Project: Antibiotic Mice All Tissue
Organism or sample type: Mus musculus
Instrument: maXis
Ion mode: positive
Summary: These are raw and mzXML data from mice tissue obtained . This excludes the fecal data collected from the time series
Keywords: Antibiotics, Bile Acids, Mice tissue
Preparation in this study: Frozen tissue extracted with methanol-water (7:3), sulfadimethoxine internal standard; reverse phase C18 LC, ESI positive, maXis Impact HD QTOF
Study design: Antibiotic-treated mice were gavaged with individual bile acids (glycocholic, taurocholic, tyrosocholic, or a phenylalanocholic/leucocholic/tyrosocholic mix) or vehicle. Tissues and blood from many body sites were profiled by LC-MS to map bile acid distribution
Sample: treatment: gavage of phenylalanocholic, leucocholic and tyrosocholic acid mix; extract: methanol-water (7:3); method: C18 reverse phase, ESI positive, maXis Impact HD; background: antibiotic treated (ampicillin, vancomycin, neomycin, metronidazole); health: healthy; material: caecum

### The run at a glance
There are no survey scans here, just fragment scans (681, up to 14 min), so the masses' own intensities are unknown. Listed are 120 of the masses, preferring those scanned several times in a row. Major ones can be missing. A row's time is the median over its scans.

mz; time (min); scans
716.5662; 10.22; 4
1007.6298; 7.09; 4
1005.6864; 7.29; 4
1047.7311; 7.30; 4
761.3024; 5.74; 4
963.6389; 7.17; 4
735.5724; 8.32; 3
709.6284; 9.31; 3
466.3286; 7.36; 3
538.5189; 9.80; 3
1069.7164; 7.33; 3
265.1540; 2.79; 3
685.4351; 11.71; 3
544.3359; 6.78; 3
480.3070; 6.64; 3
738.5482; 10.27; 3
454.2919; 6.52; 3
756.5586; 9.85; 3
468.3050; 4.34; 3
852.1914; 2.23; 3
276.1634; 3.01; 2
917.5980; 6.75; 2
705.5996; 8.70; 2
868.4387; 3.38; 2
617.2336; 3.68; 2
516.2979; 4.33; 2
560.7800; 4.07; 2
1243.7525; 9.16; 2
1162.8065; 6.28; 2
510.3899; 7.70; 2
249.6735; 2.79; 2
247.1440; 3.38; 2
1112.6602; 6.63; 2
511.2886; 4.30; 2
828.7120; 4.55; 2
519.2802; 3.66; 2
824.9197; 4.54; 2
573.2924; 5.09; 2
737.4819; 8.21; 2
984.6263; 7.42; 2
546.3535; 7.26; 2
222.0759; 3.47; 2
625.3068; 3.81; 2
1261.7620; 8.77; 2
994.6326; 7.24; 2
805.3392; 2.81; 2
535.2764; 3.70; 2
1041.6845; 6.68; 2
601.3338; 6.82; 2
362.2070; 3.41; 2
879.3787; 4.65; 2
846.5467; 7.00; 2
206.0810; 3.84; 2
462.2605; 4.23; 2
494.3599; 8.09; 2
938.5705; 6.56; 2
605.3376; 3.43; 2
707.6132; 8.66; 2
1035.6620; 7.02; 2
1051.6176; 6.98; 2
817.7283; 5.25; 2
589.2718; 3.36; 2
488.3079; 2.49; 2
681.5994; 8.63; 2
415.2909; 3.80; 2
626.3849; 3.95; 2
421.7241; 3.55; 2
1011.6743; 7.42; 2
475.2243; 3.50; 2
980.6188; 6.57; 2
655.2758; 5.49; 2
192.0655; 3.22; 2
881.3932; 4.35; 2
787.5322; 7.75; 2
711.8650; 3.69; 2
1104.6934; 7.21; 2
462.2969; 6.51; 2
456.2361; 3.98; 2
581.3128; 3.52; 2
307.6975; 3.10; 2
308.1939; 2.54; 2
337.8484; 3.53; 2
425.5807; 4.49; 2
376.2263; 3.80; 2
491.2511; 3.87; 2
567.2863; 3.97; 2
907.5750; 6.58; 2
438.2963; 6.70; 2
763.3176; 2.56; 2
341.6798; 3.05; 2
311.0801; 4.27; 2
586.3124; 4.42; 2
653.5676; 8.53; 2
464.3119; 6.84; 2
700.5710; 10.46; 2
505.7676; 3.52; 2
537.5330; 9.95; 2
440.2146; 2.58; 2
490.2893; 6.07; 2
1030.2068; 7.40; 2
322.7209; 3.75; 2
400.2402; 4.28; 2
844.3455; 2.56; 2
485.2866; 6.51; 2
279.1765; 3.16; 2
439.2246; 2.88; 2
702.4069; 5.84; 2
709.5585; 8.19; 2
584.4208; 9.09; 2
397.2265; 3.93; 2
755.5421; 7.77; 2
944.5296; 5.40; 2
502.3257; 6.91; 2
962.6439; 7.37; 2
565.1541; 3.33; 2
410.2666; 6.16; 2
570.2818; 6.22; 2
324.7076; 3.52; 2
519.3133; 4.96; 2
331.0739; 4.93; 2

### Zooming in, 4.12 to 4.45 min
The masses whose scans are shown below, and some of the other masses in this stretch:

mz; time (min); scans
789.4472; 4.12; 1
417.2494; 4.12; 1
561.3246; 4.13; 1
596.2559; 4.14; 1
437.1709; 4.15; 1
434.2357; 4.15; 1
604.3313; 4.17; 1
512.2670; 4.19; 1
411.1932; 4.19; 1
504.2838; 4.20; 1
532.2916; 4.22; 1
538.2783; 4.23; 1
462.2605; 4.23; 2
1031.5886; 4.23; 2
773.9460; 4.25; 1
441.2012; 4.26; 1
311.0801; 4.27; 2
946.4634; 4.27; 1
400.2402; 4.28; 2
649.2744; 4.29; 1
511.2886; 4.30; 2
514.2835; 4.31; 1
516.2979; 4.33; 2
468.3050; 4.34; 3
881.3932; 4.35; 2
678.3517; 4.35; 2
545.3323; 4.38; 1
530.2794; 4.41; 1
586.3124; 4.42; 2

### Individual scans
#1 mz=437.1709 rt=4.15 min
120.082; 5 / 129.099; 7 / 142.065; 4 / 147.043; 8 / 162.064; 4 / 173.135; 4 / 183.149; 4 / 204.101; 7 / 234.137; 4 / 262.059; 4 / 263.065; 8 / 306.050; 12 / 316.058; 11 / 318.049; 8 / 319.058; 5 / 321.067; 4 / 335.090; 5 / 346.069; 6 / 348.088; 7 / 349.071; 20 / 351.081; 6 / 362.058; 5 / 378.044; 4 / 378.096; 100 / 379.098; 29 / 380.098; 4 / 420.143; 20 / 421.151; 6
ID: Candidate ion formulas, none certain: C24H25N2O6+, score 0.47.

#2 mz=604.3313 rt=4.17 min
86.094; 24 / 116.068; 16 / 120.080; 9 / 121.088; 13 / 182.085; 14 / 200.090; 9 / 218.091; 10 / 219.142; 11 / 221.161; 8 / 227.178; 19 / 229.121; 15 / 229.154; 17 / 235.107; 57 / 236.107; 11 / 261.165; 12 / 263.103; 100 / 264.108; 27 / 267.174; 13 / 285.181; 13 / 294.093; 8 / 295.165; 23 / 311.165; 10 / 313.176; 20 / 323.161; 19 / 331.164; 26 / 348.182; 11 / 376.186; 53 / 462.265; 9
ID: Tentative composition C30H46N5O8+. Confidence 0.55.
Chance of each structure for C30H45N5O8 [M+H]+:
  CC(C)CC(N)C(=O)N1CCCC1C(=O)NC(CC(=O)O)C(=O)NC(CC(C)C)C(=O)NC(Cc1ccccc1)C(=O)O 0.07
  CCC(C)C(N)C(=O)NC(CC(=O)O)C(=O)NC(Cc1ccccc1)C(=O)N1CCCC1C(=O)NC(CC(C)C)C(=O)O (in silico) 0.04
  something else 0.89
Peaks:
  121.088: C8H11N+•
  218.091: C11H12N3O2+
  221.161: C8H21N4O3+
  229.121: C15H17O2+
  229.154: C11H21N2O3+
  235.107: C12H15N2O3+
  236.107: C16H14NO+
  261.165: C20H21+
  263.103: C13H15N2O4+
  267.174: C19H23O+
  285.181: C14H25N2O4+
  295.165: C15H23N2O4+
  311.165: C20H23O3+
  313.176: C15H25N2O5+
  323.161: C16H23N2O5+
  331.164: C18H23N2O4+
  348.182: C22H24N2O2+•
  376.186: C19H26N3O5+

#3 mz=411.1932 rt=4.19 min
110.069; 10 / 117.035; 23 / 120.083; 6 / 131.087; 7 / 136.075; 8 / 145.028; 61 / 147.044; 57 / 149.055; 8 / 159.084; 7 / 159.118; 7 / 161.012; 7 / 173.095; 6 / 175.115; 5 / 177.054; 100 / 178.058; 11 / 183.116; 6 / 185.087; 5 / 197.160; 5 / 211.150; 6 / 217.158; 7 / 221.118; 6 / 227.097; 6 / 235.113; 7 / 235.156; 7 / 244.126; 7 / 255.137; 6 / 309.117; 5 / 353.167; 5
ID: Tentative composition C20H31N2O5S+. Confidence 0.54. Likely class: Cinnamic acids and derivatives.
Peaks:
  120.083: C5H14NS+
  136.075: C8H10NO+
  145.028: C9H5O2+
  147.044: C9H7O2+
  149.055: C4H9N2O4+
  159.084: C8H15OS+
  175.115: C9H19OS+
  177.054: C10H9O3+
  183.116: C14H15+
  211.150: C13H23S+
  217.158: C15H21O+
  221.118: C13H17O3+
  309.117: C16H21O4S+

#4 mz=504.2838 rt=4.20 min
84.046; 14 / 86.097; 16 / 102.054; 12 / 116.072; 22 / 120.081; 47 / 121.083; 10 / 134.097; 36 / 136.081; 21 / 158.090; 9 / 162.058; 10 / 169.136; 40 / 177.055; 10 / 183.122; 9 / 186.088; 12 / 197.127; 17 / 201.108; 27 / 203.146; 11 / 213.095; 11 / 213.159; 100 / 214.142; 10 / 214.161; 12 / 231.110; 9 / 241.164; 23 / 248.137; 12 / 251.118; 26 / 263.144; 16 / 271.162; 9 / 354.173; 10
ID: Small ions: 120.081 C8H10N+, 102.054 C4H8NO2+, 86.097 C5H12N+.

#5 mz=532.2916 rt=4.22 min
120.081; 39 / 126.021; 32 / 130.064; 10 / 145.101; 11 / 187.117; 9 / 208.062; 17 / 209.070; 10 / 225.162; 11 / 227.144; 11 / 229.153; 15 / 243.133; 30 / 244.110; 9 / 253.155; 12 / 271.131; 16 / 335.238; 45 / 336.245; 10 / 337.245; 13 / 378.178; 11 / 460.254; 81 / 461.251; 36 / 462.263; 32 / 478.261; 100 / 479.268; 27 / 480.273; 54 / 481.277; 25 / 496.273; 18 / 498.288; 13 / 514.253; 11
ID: C26H46NO8S+; most likely C26H45NO8S as [M+H]+. No structure assigned. Confidence 0.77. Likely class: Steroids and steroid derivatives.
Chance of each structure for C26H45NO8S [M+H]+:
  CC(CCC(=O)NCCS(=O)(=O)O)C1CCC2(O)C3C(O)CC4CC(O)CC(O)C4(C)C3CCC12C 0.11
  CC(CCC(=O)NCCS(=O)(=O)O)C1CCC2C3C(O)CC4C(O)C(O)CCC4(C)C3CC(O)C12C 0.08
  CC(CCC(=O)NCCS(=O)(=O)O)C1CCC2C3C(O)C(O)C4CC(O)CCC4(C)C3CC(O)C12C (in silico) 0.06
  something else 0.75
Peaks:
  120.081: C8H10N+
  126.021: C2H8NO3S+
  130.064: C9H8N+
  145.101: C11H13+
  227.144: C16H19O+
  271.131: C17H19O3+
  336.245: C24H32O+•
  460.254: C26H38NO4S+
  478.261: C26H40NO5S+
  479.268: C23H43O8S+
  496.273: C26H42NO6S+

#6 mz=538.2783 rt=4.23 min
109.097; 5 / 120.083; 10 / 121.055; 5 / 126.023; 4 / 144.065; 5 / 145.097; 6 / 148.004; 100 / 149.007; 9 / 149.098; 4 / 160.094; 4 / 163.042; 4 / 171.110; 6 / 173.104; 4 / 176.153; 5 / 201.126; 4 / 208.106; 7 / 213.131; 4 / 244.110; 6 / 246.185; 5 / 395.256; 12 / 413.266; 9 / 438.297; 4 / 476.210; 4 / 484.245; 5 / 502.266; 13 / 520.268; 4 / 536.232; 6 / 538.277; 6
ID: C26H45NNaO7S+; most likely C26H45NO7S as [M+Na]+. No structure assigned. Confidence 0.97. Likely class: Steroids and steroid derivatives.
Chance of each structure for C26H45NO7S [M+Na]+:
  taurohyocholic acid, CC(CCC(=O)NCCS(=O)(=O)O)C1CCC2C3C(O)C(O)C4CC(O)CCC4(C)C3CCC12C 0.07
  CC(CCC(=O)NCCS(=O)(=O)O)C1CCC2C3(O)CCC4CC(O)CCC4(C)C3CC(O)C12C 0.05
  Taurocholic acid, CC(CCC(=O)NCCS(=O)(=O)O)C1CCC2C3C(O)CC4CC(O)CCC4(C)C3CC(O)C12C 0.05
  CC(CCC(=O)NCCS(=O)(=O)O)C1CCC2C3C(O)CC4CC(O)CCC4(C)C3C(O)CC12C 0.04
  something else 0.79
Peaks:
  144.065: C6H10NO3+
  163.042: C6H11O3S+
  201.126: C14H17O+
  213.131: C12H21OS+
  246.185: C16H24NO+
  413.266: C24H38NaO4+
  538.277: C26H45NNaO7S+ precursor

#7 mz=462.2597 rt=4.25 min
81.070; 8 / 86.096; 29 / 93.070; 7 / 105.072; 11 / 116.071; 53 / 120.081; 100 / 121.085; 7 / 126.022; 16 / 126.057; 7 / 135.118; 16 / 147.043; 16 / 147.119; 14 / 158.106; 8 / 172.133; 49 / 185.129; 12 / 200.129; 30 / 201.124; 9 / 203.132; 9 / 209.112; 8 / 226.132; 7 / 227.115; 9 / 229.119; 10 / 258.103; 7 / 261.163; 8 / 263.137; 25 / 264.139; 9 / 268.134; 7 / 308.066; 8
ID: Tentative composition C24H36N3O6+. Confidence 0.53.
Chance of each structure for C24H35N3O6 [M+H]+:
  CC(C)CC(NC(=O)CC(C)O)C(=O)NC(Cc1ccccc1)C(=O)N1CCCC1C(=O)O (in silico) 0.10
  something else 0.90
Peaks:
  81.070: C6H9+
  86.096: C5H12N+
  93.070: C7H9+
  116.071: C5H10NO2+
  120.081: C8H10N+
  147.043: C7H5N3O+•
  172.133: C9H18NO2+
  185.129: C9H17N2O2+
  201.124: C9H17N2O3+
  209.112: C7H17N2O5+
  229.119: C10H17N2O4+
  268.134: C17H18NO2+

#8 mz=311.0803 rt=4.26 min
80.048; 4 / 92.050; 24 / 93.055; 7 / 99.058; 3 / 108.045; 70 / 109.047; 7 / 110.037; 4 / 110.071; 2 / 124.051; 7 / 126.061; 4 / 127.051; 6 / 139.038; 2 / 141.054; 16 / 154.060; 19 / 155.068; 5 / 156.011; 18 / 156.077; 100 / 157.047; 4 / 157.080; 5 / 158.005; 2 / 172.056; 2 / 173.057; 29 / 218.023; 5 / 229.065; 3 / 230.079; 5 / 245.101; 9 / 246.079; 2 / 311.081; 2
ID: Likely Sulfadimethoxine, COc1cc(NS(=O)(=O)c2ccc(N)cc2)nc(OC)n1 (C12H14N4O4S, [M+H]+). Confidence 0.78. Likely class: Benzene and substituted derivatives.
Chance of each structure for C12H14N4O4S [M+H]+:
  Sulfadimethoxine, COc1cc(NS(=O)(=O)c2ccc(N)cc2)nc(OC)n1 0.78
  Sulfadoxine, COc1ncnc(NS(=O)(=O)c2ccc(N)cc2)c1OC 0.08
  sulphamoprine, COc1cc(OC)nc(NS(=O)(=O)c2ccc(N)cc2)n1 0.07
  something else 0.07
Peaks:
  80.048: C5H6N+
  92.050: C6H6N+ from *c1ccc(N)cc1
  108.045: C6H6NO+
  124.051: C5H6N3O+
  127.051: C5H7N2O2+
  141.054: C7H9O3+
  156.011: C6H6NO2S+ from *S(=O)(=O)c1ccc(N)cc1
  156.077: C6H10N3O2+ from *Nc1cc(OC)nc(OC)n1
  173.057: C9H7N3O+•
  218.023: C6H8N3O4S+ from *S(=O)(=O)Nc1cc(OC)nc(OC)n1
  311.081: C12H15N4O4S+ precursor

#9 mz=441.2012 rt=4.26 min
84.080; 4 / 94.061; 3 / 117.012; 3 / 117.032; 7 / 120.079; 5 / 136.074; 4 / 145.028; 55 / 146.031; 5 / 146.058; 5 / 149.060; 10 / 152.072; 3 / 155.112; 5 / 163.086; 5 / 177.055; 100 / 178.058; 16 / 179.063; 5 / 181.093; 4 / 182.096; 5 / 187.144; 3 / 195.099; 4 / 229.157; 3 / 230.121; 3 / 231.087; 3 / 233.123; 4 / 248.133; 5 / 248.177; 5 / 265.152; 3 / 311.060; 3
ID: Likely Diferuloyl putrescine, COc1cc(C=CC(=O)NCCCCNC(=O)C=Cc2ccc(O)c(OC)c2)ccc1O (C24H28N2O6, [M+H]+). Confidence 0.80. Likely class: Cinnamic acids and derivatives.
Chance of each structure for C24H28N2O6 [M+H]+:
  Diferuloyl putrescine, COc1cc(C=CC(=O)NCCCCNC(=O)C=Cc2ccc(O)c(OC)c2)ccc1O 0.80
  something else 0.20
Peaks:
  84.080: C5H10N+
  145.028: C9H5O2+
  149.060: C9H9O2+ from *C=Cc1ccc(O)c(OC)c1
  163.086: C9H11N2O+
  177.055: C10H9O3+ feruloyl acylium
  182.096: C13H12N+

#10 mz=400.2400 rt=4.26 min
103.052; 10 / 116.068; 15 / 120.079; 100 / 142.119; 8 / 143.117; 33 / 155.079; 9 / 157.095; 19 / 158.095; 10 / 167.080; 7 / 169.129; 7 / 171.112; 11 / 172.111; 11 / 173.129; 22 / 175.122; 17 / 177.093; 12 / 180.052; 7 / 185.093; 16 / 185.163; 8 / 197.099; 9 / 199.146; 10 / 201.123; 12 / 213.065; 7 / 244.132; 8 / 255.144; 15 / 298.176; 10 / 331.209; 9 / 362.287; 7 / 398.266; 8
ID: Small ions: 172.111 C12H14N+.

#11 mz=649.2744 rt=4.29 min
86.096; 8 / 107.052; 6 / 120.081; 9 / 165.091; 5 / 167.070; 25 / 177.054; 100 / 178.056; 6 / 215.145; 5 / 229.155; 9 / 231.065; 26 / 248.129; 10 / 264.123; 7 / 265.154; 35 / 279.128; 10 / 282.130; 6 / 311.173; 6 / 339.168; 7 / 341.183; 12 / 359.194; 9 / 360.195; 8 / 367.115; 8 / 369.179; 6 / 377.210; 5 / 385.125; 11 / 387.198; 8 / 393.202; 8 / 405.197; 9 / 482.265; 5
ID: C35H41N2O10+; most likely C35H40N2O10 as [M+H]+. No structure assigned. A better scan would help confirm this. Confidence 0.75.
Peaks:
  86.096: C5H12N+
  120.081: C8H10N+
  165.091: C10H13O2+
  167.070: C9H11O3+
  177.054: C10H9O3+
  229.155: C11H21N2O3+
  231.065: C13H11O4+
  248.129: C14H18NO3+
  264.123: C14H18NO4+
  265.154: C14H21N2O3+
  339.168: C20H23N2O3+
  341.183: C17H27NO6+•
  359.194: C20H27N2O4+
  360.195: C24H26NO2+
  367.115: C16H19N2O8+
  369.179: C21H25N2O4+
  377.210: C25H29O3+
  385.125: C16H21N2O9+
  393.202: C20H29N2O6+
  405.197: C28H25N2O+

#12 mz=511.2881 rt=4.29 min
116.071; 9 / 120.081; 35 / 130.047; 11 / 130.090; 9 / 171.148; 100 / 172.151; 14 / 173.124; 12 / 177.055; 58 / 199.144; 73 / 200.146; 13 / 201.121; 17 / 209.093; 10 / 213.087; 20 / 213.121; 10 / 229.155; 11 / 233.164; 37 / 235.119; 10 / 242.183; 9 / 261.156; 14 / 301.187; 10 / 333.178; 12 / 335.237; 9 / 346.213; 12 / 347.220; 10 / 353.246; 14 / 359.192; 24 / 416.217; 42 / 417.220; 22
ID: Tentative composition C26H40N4NaO5+. This ion alone may not settle the call. Confidence 0.73.
Peaks:
  116.071: C5H10NO2+
  120.081: C8H10N+
  130.047: C3H9NNaO3+
  171.148: C9H19N2O+
  177.055: C10H9O3+
  199.144: C10H19N2O2+
  201.121: C7H18N2NaO3+
  209.093: C13H14NaO+
  213.121: C8H18N2NaO3+
  233.164: C14H21N2O+
  242.183: C10H25N3NaO2+
  333.178: C16H26N2NaO4+
  335.237: C24H31O+
  359.192: C18H28N2NaO4+

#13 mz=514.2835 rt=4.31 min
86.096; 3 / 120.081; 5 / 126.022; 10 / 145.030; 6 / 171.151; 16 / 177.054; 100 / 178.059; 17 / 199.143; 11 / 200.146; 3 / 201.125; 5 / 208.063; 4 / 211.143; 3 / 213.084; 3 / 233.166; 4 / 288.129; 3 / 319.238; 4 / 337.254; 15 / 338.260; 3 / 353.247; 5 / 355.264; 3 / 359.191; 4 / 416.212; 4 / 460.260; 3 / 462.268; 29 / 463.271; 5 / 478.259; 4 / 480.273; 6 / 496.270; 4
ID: Composition C26H44NO7S+; not identified further. Confidence 0.93. Likely class: Steroids and steroid derivatives. A better scan would help confirm this.
Peaks:
  120.081: C8H10N+
  126.022: C2H8NO3S+
  177.054: C10H9O3+
  208.063: C7H14NO4S+
  337.254: C21H37OS+
  353.247: C24H33O2+

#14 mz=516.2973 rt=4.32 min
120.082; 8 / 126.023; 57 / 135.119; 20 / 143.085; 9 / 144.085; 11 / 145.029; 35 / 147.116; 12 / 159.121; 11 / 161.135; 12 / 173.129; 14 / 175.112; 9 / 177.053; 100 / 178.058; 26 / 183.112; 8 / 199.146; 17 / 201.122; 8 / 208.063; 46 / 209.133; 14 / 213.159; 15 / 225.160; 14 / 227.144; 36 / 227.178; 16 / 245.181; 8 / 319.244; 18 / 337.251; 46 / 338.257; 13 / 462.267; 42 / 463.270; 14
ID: [M+H]+ of C26H45NO7S; probably taurohyocholic acid, CC(CCC(=O)NCCS(=O)(=O)O)C1CCC2C3C(O)C(O)C4CC(O)CCC4(C)C3CCC12C or a near isomer. Confidence 0.77. Likely class: Steroids and steroid derivatives.
Chance of each structure for C26H45NO7S [M+H]+:
  taurohyocholic acid, CC(CCC(=O)NCCS(=O)(=O)O)C1CCC2C3C(O)C(O)C4CC(O)CCC4(C)C3CCC12C 0.35
  CC(CCC(=O)NCCS(=O)(=O)O)C1CCC2C3(O)CCC4CC(O)CCC4(C)C3CC(O)C12C 0.15
  something else 0.50
Peaks:
  120.082: C8H10N+
  126.023: C2H8NO3S+
  143.085: C11H11+
  144.085: C7H14NS+
  145.029: C9H5O2+
  147.116: C11H15+
  159.121: C9H19S+
  161.135: C9H21S+
  175.112: C12H15O+
  177.053: C10H9O3+
  208.063: C7H14NO4S+
  209.133: C16H17+
  227.144: C16H19O+
  227.178: C17H23+
  319.244: C21H35S+
  337.251: C24H33O+
  462.267: C26H40NO4S+

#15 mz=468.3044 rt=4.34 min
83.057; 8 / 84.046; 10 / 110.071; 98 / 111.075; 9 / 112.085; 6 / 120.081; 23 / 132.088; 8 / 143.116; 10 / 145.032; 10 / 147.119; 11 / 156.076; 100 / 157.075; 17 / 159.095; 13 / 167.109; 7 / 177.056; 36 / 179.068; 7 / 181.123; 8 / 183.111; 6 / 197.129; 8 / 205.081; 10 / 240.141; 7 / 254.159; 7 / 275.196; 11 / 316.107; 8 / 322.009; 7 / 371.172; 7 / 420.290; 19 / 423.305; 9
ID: C24H42N3O6+; most likely C24H41N3O6 as [M+H]+. No structure assigned. A better scan would help confirm this. Confidence 0.71.
Peaks:
  110.071: C5H8N3+
  120.081: C8H10N+
  156.076: C6H10N3O2+
  157.075: C10H9N2+
  197.129: C10H17N2O2+
  205.081: C7H13N2O5+
  254.159: C10H24NO6+
  275.196: C13H27N2O4+

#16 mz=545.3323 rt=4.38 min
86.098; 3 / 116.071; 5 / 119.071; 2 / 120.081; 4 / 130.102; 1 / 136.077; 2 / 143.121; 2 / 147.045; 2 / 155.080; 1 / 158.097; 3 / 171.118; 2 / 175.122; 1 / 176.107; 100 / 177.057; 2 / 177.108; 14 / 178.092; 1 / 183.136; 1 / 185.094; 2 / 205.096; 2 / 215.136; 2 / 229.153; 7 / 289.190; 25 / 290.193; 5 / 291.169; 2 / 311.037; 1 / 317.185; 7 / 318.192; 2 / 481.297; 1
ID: C29H45N4O6+; most likely C29H44N4O6 as [M+H]+. No structure assigned. Confidence 0.76.
Peaks:
  116.071: C5H10NO2+
  120.081: C8H10N+
  176.107: C11H14NO+
  229.153: C11H21N2O3+
  289.190: C17H25N2O2+
  317.185: C18H25N2O3+

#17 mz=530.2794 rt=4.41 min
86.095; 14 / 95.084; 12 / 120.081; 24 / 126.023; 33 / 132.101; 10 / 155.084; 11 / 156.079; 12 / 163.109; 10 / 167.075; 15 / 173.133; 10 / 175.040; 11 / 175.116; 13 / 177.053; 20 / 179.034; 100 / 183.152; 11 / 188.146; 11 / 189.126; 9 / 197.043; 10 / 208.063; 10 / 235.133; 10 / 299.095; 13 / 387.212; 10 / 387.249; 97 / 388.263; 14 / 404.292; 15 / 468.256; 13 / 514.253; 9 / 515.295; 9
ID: Tentative composition C26H44NO8S+. A better scan would help confirm this. Confidence 0.67.
Peaks:
  173.133: C13H17+
  177.053: C10H9O3+
  179.034: C9H7O4+
  188.146: C10H22NS+
  208.063: C7H14NO4S+
  235.133: C14H19O3+
  299.095: C14H19O5S+
  404.292: C25H40O4+•
  468.256: C24H38NO8+

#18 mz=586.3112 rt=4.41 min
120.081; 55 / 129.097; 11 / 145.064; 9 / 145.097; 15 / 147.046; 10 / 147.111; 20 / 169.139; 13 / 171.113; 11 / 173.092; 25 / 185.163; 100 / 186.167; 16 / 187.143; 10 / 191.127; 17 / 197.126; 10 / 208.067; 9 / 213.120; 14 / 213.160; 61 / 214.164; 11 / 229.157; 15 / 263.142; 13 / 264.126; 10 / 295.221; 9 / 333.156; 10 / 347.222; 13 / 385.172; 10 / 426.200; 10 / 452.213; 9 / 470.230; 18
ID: Small ions: 145.097 C6H13N2O2+, 120.081 C8H10N+.

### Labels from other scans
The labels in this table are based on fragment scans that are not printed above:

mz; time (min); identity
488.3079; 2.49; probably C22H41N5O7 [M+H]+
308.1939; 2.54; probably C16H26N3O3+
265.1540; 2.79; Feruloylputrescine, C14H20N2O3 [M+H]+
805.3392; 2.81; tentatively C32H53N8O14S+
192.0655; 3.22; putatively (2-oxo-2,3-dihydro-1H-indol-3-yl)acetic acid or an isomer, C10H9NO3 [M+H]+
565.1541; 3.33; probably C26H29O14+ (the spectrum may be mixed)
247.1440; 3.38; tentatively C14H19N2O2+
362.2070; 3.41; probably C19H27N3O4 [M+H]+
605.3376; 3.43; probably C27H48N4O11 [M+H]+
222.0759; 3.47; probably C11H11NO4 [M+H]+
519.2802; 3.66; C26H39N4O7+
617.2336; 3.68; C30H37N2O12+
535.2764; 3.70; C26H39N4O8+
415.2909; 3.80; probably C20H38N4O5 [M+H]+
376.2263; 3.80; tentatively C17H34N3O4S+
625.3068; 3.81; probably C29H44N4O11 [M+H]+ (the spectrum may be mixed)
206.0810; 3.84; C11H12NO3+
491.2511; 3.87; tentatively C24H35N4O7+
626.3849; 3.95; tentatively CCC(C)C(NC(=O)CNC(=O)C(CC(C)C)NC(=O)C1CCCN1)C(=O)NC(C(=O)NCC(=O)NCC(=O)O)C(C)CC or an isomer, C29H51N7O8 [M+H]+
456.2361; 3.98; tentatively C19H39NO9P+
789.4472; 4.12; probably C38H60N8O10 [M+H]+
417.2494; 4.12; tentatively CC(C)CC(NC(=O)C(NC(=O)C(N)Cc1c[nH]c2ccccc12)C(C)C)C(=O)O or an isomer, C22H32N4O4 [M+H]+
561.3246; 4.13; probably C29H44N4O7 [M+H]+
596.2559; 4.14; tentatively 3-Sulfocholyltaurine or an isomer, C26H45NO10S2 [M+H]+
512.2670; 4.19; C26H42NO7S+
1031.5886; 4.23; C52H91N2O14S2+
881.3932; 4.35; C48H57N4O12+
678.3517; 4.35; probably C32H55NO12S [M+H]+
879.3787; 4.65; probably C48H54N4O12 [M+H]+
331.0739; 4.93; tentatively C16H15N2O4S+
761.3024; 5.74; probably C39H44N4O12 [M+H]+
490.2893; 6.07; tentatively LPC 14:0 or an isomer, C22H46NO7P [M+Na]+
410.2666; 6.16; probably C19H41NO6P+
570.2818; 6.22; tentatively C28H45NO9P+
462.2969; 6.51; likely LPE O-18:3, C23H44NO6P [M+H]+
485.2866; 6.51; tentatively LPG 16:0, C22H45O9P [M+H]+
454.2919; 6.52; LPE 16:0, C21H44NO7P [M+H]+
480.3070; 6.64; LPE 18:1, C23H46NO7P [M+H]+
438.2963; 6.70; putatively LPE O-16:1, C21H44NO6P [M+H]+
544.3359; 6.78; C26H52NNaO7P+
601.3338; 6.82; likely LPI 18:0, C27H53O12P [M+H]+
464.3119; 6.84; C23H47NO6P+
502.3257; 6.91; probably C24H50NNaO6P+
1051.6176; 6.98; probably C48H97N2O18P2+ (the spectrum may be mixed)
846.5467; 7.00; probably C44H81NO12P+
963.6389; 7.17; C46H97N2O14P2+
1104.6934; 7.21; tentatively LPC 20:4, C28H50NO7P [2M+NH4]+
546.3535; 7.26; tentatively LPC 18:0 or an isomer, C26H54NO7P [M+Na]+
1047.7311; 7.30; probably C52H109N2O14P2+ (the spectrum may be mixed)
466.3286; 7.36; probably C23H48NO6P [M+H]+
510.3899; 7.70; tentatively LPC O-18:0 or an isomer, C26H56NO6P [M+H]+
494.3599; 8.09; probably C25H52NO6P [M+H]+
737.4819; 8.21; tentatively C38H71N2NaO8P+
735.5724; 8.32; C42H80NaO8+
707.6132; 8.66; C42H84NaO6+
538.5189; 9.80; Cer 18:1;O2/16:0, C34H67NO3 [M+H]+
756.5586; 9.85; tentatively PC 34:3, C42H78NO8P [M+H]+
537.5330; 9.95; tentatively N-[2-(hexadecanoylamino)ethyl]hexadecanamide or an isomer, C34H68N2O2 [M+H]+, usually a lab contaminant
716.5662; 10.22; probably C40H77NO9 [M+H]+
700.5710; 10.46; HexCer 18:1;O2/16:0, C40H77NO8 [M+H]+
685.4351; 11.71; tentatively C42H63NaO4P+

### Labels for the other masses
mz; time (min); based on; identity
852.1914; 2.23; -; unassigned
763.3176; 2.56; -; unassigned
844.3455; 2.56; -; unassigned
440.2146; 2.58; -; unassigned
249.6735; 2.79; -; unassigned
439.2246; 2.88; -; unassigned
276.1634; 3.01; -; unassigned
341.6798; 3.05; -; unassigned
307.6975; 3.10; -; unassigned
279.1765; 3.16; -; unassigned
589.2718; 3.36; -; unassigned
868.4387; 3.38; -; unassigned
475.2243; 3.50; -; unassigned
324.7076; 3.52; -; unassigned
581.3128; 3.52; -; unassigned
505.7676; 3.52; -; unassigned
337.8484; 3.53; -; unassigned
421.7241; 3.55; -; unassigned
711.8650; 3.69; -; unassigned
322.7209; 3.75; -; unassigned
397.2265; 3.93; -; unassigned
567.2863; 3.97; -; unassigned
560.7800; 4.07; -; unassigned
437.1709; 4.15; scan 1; unassigned
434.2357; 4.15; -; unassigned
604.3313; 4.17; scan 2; tentatively C30H46N5O8+
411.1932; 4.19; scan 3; tentatively C20H31N2O5S+
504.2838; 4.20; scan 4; unassigned
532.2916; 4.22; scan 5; probably C26H45NO8S [M+H]+
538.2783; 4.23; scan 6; probably C26H45NO7S [M+Na]+
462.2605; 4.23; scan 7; tentatively C24H36N3O6+
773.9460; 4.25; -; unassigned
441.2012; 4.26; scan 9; likely Diferuloyl putrescine, C24H28N2O6 [M+H]+
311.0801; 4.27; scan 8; likely Sulfadimethoxine, C12H14N4O4S [M+H]+, often an added standard
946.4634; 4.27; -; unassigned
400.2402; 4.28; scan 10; unassigned
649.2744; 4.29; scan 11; probably C35H40N2O10 [M+H]+
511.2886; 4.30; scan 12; tentatively C26H40N4NaO5+
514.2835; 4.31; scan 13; probably C26H44NO7S+
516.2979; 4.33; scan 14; likely taurohyocholic acid or an isomer, C26H45NO7S [M+H]+
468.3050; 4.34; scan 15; probably C24H41N3O6 [M+H]+
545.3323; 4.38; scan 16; probably C29H44N4O6 [M+H]+
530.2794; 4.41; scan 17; tentatively C26H44NO8S+
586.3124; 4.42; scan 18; unassigned
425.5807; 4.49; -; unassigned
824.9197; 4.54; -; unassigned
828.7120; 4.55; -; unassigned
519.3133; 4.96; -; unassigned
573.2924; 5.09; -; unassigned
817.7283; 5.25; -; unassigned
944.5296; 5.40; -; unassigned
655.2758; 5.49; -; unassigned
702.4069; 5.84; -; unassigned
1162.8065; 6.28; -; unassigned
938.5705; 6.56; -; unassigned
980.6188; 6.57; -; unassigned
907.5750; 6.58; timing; probably [2M+H]+ of the molecule that gives 454.2919 (LPE 16:0)
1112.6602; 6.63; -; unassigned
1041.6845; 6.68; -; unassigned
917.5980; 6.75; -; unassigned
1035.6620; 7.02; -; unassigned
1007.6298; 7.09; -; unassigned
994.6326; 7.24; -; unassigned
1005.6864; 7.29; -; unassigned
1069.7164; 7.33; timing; probably [2M+Na]+ of the molecule that gives 546.3535 (tentatively LPC 18:0 or an isomer)
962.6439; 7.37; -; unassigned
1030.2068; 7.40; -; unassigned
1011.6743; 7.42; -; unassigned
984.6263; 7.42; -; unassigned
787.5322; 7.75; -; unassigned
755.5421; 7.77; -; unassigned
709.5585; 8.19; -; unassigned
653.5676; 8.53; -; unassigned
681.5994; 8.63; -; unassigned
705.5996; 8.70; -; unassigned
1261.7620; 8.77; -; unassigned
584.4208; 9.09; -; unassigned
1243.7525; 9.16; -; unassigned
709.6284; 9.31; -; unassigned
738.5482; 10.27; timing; probably [M+Na]+ of the molecule that gives 716.5662 (C40H77NO9)

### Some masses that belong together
- At 6.52 min, 2 masses probably come from one molecule, LPE 16:0 (C21H44NO7P): 454.2919 [M+H]+ and 907.5750 [2M+H]+.
- At 7.26 min, 2 masses probably come from one molecule, tentatively LPC 18:0 or an isomer (C26H54NO7P): 546.3535 [M+Na]+ and 1069.7164 [2M+Na]+.
- At 10.22 min, 2 masses probably come from one molecule, C40H77NO9: 716.5662 [M+H]+ and 738.5482 [M+Na]+.